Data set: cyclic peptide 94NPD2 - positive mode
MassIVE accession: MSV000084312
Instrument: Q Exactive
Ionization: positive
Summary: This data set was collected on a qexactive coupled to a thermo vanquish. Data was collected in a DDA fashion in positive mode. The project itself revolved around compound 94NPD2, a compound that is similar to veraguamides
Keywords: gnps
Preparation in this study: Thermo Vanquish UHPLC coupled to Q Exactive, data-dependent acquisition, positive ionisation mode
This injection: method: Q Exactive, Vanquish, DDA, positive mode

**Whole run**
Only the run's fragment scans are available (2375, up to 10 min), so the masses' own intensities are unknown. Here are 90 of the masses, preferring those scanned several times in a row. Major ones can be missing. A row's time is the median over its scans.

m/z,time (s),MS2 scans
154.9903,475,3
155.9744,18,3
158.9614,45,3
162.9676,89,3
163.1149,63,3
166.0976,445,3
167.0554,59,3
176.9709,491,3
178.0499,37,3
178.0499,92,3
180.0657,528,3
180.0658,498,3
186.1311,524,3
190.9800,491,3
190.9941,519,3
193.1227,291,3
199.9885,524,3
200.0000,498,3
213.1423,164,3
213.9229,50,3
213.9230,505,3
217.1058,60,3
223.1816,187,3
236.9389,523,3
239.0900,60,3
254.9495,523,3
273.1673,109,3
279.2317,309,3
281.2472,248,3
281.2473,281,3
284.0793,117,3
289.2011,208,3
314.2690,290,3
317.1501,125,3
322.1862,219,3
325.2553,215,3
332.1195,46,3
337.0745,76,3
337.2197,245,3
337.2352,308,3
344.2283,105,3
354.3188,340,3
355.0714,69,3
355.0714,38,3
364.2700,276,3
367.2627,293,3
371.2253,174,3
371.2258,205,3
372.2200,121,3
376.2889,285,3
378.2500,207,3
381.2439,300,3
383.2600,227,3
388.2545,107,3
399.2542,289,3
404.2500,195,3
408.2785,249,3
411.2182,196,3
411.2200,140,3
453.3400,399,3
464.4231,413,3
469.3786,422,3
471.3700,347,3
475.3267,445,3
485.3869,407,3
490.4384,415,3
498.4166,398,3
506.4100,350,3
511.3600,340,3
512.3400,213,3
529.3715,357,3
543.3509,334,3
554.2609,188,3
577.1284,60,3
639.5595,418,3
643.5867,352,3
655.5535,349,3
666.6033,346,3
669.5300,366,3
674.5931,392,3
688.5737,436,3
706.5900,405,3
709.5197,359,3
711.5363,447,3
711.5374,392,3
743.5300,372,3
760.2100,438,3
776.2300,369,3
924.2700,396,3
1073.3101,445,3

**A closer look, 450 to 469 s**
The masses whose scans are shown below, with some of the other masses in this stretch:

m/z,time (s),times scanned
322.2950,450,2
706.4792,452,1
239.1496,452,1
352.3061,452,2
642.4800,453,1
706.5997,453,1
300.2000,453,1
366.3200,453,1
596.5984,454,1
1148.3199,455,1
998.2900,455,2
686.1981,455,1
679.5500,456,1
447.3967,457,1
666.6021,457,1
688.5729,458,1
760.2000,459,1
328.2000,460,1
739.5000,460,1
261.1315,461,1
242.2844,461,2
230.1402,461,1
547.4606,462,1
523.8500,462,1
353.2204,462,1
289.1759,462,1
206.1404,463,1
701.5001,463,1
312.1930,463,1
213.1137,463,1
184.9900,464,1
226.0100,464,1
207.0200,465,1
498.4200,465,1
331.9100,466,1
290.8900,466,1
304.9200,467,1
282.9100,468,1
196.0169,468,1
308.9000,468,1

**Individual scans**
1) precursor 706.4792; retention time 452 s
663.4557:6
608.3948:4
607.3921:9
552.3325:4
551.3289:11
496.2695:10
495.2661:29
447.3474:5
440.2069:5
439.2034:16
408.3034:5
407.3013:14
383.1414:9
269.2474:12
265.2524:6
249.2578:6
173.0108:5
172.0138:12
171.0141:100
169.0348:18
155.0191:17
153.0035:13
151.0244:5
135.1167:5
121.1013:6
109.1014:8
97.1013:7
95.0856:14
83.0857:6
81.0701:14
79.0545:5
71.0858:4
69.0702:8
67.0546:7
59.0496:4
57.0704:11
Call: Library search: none. No formula scored well. Low-mass fragments fit 121.1013 C9H13+, 109.1014 C8H13+, 97.1013 C7H13+, 95.0856 C7H11+, 83.0857 C6H11+, 81.0701 C6H9+, 69.0702 C5H9+, 67.0546 C5H7+, 57.0704 C4H9+.

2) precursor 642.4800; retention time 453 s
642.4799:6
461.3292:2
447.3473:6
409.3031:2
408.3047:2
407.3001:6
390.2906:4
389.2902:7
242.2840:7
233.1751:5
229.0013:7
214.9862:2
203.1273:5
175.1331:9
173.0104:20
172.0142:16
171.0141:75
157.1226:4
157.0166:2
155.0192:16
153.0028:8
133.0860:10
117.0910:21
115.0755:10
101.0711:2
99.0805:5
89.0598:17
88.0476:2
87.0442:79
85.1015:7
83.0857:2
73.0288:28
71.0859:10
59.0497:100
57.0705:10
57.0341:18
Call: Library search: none. No formula scored well. Low-mass fragments fit 89.0598 C4H9O2+, 87.0442 C4H7O2+, 85.1015 C6H13+, 73.0288 C3H5O2+, 71.0859 C5H11+, 59.0497 C3H7O+, 57.0705 C4H9+, 57.0341 C3H5O+. Often a marker: 89.0598 (polyethylene glycol unit); isomers are possible.

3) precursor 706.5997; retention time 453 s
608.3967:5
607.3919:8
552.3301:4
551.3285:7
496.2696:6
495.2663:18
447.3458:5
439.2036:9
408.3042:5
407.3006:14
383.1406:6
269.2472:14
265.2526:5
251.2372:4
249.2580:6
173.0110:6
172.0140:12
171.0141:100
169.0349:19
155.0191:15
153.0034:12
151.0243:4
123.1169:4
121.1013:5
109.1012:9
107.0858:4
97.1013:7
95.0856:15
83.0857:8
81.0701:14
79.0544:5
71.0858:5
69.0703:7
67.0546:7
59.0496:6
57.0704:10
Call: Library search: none. No formula scored well. Low-mass fragments fit 109.1012 C8H13+, 97.1013 C7H13+, 95.0856 C7H11+, 83.0857 C6H11+, 81.0701 C6H9+, 69.0703 C5H9+, 67.0546 C5H7+, 59.0496 C3H7O+, 57.0704 C4H9+.

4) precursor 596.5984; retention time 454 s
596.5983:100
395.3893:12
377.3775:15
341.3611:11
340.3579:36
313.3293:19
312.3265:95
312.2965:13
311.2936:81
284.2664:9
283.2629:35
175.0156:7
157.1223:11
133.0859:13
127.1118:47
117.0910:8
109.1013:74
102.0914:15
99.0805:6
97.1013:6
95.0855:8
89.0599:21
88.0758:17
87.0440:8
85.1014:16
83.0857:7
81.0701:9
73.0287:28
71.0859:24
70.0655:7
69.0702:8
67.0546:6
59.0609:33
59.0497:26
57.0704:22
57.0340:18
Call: Best ion formula, uncertain: C38H78NO3+. (p = 0.78).
Fragment ions: 57.0340 C3H5O+; 57.0704 C4H9+; 59.0497 C3H7O+; 67.0546 C5H7+; 69.0702 C5H9+; 70.0655 C4H8N+; 71.0859 C5H11+; 73.0287 C3H5O2+; 81.0701 C6H9+; 83.0857 C6H11+; 85.1014 C6H13+; 87.0440 C4H7O2+; 88.0758 C4H10NO+; 95.0855 C7H11+; 97.1013 C7H13+; 99.0805 C6H11O+; 102.0914 C5H12NO+; 109.1013 C8H13+; 117.0910 C6H13O2+; 127.1118 C8H15O+; 157.1223 C9H17O2+; 283.2629 C18H35O2+; 311.2936 C20H39O2+; 312.3265 C20H42NO+; 340.3579 C22H46NO+; 395.3893 C26H51O2+; 596.5983 C38H78NO3+ precursor

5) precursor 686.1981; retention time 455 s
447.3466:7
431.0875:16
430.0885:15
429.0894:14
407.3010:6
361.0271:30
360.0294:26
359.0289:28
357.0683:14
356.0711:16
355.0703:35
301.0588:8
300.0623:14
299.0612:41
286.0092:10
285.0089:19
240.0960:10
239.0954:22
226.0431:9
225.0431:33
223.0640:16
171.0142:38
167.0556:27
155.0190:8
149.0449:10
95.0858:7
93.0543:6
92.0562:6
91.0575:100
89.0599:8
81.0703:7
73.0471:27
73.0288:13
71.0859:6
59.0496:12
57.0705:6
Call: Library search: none. No formula scored well. Low-mass fragments fit 95.0858 C7H11+, 93.0543 C3H9O3+, 89.0599 C4H9O2+, 81.0703 C6H9+, 73.0288 C3H5O2+, 71.0859 C5H11+, 59.0496 C3H7O+, 57.0705 C4H9+.

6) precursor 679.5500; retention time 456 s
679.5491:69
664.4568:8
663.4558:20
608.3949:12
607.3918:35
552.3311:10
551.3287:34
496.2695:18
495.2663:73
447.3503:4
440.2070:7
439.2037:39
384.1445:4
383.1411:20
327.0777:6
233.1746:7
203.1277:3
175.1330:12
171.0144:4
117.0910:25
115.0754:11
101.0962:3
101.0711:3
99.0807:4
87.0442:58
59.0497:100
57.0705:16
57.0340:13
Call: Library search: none. No formula scored well. Low-mass fragments fit 87.0442 C4H7O2+, 59.0497 C3H7O+, 57.0705 C4H9+, 57.0340 C3H5O+.

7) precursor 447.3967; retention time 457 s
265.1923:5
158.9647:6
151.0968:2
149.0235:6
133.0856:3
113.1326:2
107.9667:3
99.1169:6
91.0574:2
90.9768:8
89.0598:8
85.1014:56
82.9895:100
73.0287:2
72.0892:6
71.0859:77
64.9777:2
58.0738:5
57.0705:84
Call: C26H56O3P+; most likely C26H55O3P as [M+H]+. No structure assigned. (p = 0.87).
Fragment ions: 57.0705 C4H9+; 71.0859 C5H11+; 82.9895 H4O3P+; 85.1014 C6H13+; 99.1169 C7H15+; 265.1923 C13H30O3P+

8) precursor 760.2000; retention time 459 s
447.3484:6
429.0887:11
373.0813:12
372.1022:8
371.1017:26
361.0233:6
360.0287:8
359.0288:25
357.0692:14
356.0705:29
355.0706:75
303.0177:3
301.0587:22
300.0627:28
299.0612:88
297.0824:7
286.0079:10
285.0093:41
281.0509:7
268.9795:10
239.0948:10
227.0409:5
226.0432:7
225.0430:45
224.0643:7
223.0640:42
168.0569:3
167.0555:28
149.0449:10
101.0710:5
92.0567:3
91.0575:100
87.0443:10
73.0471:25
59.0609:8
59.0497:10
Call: Likely siloxane background ion. (p = 0.95)

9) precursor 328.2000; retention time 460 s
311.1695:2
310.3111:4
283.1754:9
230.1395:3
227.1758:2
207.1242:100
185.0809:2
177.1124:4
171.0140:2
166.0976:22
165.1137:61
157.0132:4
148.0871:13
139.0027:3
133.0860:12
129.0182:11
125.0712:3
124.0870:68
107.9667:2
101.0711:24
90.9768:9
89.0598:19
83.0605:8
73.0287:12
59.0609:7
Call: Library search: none. Candidate ion formulas, none certain: C14H26N5O4+, score 0.34. Low-mass fragments fit 101.0711 C4H9N2O+, 89.0598 C4H9O2+, 83.0605 C4H7N2+, 73.0287 C3H5O2+, 59.0609 C2H7N2+. Often a marker: 89.0598 (polyethylene glycol unit); isomers are possible.

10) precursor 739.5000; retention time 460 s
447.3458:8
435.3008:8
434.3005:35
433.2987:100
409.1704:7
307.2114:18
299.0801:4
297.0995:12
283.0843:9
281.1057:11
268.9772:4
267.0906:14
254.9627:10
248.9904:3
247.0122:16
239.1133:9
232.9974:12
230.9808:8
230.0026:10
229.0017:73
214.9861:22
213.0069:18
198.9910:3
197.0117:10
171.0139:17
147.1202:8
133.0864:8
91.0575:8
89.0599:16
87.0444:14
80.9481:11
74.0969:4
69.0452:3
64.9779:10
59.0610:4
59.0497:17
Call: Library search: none. No formula scored well. Low-mass fragments fit 133.0864 C6H13O3+, 89.0599 C4H9O2+, 87.0444 C4H7O2+, 59.0497 C3H7O+. Often a marker: 89.0599 (polyethylene glycol unit); isomers are possible.

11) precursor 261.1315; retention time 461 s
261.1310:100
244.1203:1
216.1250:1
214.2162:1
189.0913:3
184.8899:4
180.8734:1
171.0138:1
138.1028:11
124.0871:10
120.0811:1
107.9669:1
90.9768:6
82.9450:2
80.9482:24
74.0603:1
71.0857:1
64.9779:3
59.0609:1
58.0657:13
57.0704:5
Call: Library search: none. No formula scored well. Low-mass fragments fit 58.0657 C3H8N+, 57.0704 C4H9+.

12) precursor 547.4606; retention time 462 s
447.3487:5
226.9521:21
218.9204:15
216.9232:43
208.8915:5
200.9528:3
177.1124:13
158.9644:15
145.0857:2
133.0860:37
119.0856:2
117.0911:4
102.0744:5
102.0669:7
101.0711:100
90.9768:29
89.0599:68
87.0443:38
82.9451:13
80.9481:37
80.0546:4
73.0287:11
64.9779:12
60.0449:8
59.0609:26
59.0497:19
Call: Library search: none. No formula scored well. Low-mass fragments fit 101.0711 C4H9N2O+, 89.0599 C4H9O2+, 87.0443 C4H7O2+, 73.0287 C3H5O2+, 60.0449 C2H6NO+, 59.0609 C2H7N2+, 59.0497 C3H7O+. Often a marker: 89.0599 (polyethylene glycol unit); isomers are possible.

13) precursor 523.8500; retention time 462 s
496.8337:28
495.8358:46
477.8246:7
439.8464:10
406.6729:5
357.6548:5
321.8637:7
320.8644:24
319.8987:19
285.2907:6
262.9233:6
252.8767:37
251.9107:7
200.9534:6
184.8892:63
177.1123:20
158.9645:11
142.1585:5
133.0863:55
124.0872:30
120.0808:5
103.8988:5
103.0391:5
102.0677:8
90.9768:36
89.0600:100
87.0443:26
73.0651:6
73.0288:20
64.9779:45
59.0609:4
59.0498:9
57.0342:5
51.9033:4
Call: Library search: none. No formula scored well. Low-mass fragments fit 133.0863 C6H13O3+, 120.0808 C8H10N+, 103.0391 C4H7O3+, 89.0600 C4H9O2+, 87.0443 C4H7O2+, 73.0651 C4H9O+, 73.0288 C3H5O2+, 59.0498 C3H7O+. Often a marker: 133.0863 (polyethylene glycol unit), 89.0600 (polyethylene glycol unit); isomers are possible.

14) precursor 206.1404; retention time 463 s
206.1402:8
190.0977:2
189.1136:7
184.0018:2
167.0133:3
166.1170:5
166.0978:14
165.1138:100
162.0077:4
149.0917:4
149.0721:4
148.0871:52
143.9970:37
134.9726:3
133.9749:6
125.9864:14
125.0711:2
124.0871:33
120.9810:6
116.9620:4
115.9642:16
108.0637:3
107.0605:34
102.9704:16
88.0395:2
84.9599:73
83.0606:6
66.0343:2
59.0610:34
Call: Ion formula C10H16N5+; adduct and structure open. A better scan would help confirm this. (p = 0.98).
Fragment ions: 59.0610 C2H7N2+; 83.0606 C4H7N2+; 107.0605 C6H7N2+ (loss of C4H9N3); 124.0871 C6H10N3+ (loss of C4H6N2); 148.0871 C8H10N3+ (loss of C2H6N2); 165.1138 C8H13N4+ (loss of C2H3N); 189.1136 C10H13N4+ (loss of NH3); 206.1402 C10H16N5+ precursor

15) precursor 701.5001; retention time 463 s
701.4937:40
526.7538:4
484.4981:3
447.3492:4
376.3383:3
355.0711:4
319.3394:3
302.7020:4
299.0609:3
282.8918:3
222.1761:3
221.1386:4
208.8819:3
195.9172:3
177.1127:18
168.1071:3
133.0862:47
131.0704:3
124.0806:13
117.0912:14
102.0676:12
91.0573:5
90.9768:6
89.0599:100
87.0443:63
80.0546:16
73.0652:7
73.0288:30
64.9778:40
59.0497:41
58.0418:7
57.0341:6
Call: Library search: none. Candidate ion formulas, none certain: C34H75N2O8P2+, score 0.09. Low-mass fragments fit 89.0599 C4H9O2+, 87.0443 C4H7O2+, 73.0652 C4H9O+, 73.0288 C3H5O2+, 59.0497 C3H7O+, 57.0341 C3H5O+. Often a marker: 89.0599 (polyethylene glycol unit); isomers are possible.

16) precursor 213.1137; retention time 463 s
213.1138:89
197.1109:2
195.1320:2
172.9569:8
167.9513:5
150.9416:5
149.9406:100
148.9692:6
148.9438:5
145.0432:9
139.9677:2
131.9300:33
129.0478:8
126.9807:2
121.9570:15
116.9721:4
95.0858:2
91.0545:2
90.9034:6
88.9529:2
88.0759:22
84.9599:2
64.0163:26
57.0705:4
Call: Likely inorganic or metal-containing ion. (p = 0.80)

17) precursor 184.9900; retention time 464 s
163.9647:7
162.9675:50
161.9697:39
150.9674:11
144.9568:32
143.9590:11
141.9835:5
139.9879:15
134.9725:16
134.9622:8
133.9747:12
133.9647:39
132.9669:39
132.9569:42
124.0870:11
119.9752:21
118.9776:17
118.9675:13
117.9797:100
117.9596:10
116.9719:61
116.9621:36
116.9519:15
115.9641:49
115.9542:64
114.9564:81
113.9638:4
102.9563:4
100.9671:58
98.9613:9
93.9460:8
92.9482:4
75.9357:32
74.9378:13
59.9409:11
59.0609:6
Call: Likely inorganic or metal-containing ion. (p = 0.65)

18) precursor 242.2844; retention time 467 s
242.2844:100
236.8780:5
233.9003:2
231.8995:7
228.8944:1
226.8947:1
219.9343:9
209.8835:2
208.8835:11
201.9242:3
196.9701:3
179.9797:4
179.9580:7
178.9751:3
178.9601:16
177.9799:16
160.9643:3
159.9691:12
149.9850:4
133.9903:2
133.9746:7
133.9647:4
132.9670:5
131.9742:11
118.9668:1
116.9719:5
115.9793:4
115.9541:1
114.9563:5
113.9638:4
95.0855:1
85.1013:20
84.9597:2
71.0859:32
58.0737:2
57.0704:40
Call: Ion formula C16H36N+; adduct and structure open.

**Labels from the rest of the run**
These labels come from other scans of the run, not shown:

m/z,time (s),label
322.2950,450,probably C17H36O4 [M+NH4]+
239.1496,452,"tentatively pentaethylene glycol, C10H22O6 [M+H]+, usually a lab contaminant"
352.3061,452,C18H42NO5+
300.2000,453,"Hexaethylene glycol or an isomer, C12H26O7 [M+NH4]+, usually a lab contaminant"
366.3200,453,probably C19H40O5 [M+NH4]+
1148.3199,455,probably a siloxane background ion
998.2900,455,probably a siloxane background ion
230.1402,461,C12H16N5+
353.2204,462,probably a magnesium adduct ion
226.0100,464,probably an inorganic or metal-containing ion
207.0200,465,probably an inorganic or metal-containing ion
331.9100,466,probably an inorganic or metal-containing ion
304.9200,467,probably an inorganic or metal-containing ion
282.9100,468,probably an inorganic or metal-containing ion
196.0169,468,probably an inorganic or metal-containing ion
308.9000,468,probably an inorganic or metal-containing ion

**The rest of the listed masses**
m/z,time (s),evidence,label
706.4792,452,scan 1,unassigned
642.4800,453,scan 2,unassigned
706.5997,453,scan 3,unassigned
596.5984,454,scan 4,tentatively C38H78NO3+
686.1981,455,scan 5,unassigned
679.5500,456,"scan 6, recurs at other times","unassigned (perhaps background, or a peak's tail)"
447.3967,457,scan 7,probably C26H55O3P [M+H]+
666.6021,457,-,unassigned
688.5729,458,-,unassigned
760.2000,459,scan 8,probably a siloxane background ion
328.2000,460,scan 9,unassigned
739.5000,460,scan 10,unassigned
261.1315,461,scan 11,unassigned
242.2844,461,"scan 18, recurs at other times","probably C16H36N+ (perhaps background, or a peak's tail)"
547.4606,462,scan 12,unassigned
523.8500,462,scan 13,unassigned
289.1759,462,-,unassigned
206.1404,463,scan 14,probably C10H16N5+
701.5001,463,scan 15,unassigned
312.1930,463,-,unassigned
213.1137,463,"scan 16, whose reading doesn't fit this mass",unassigned
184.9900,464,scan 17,probably an inorganic or metal-containing ion
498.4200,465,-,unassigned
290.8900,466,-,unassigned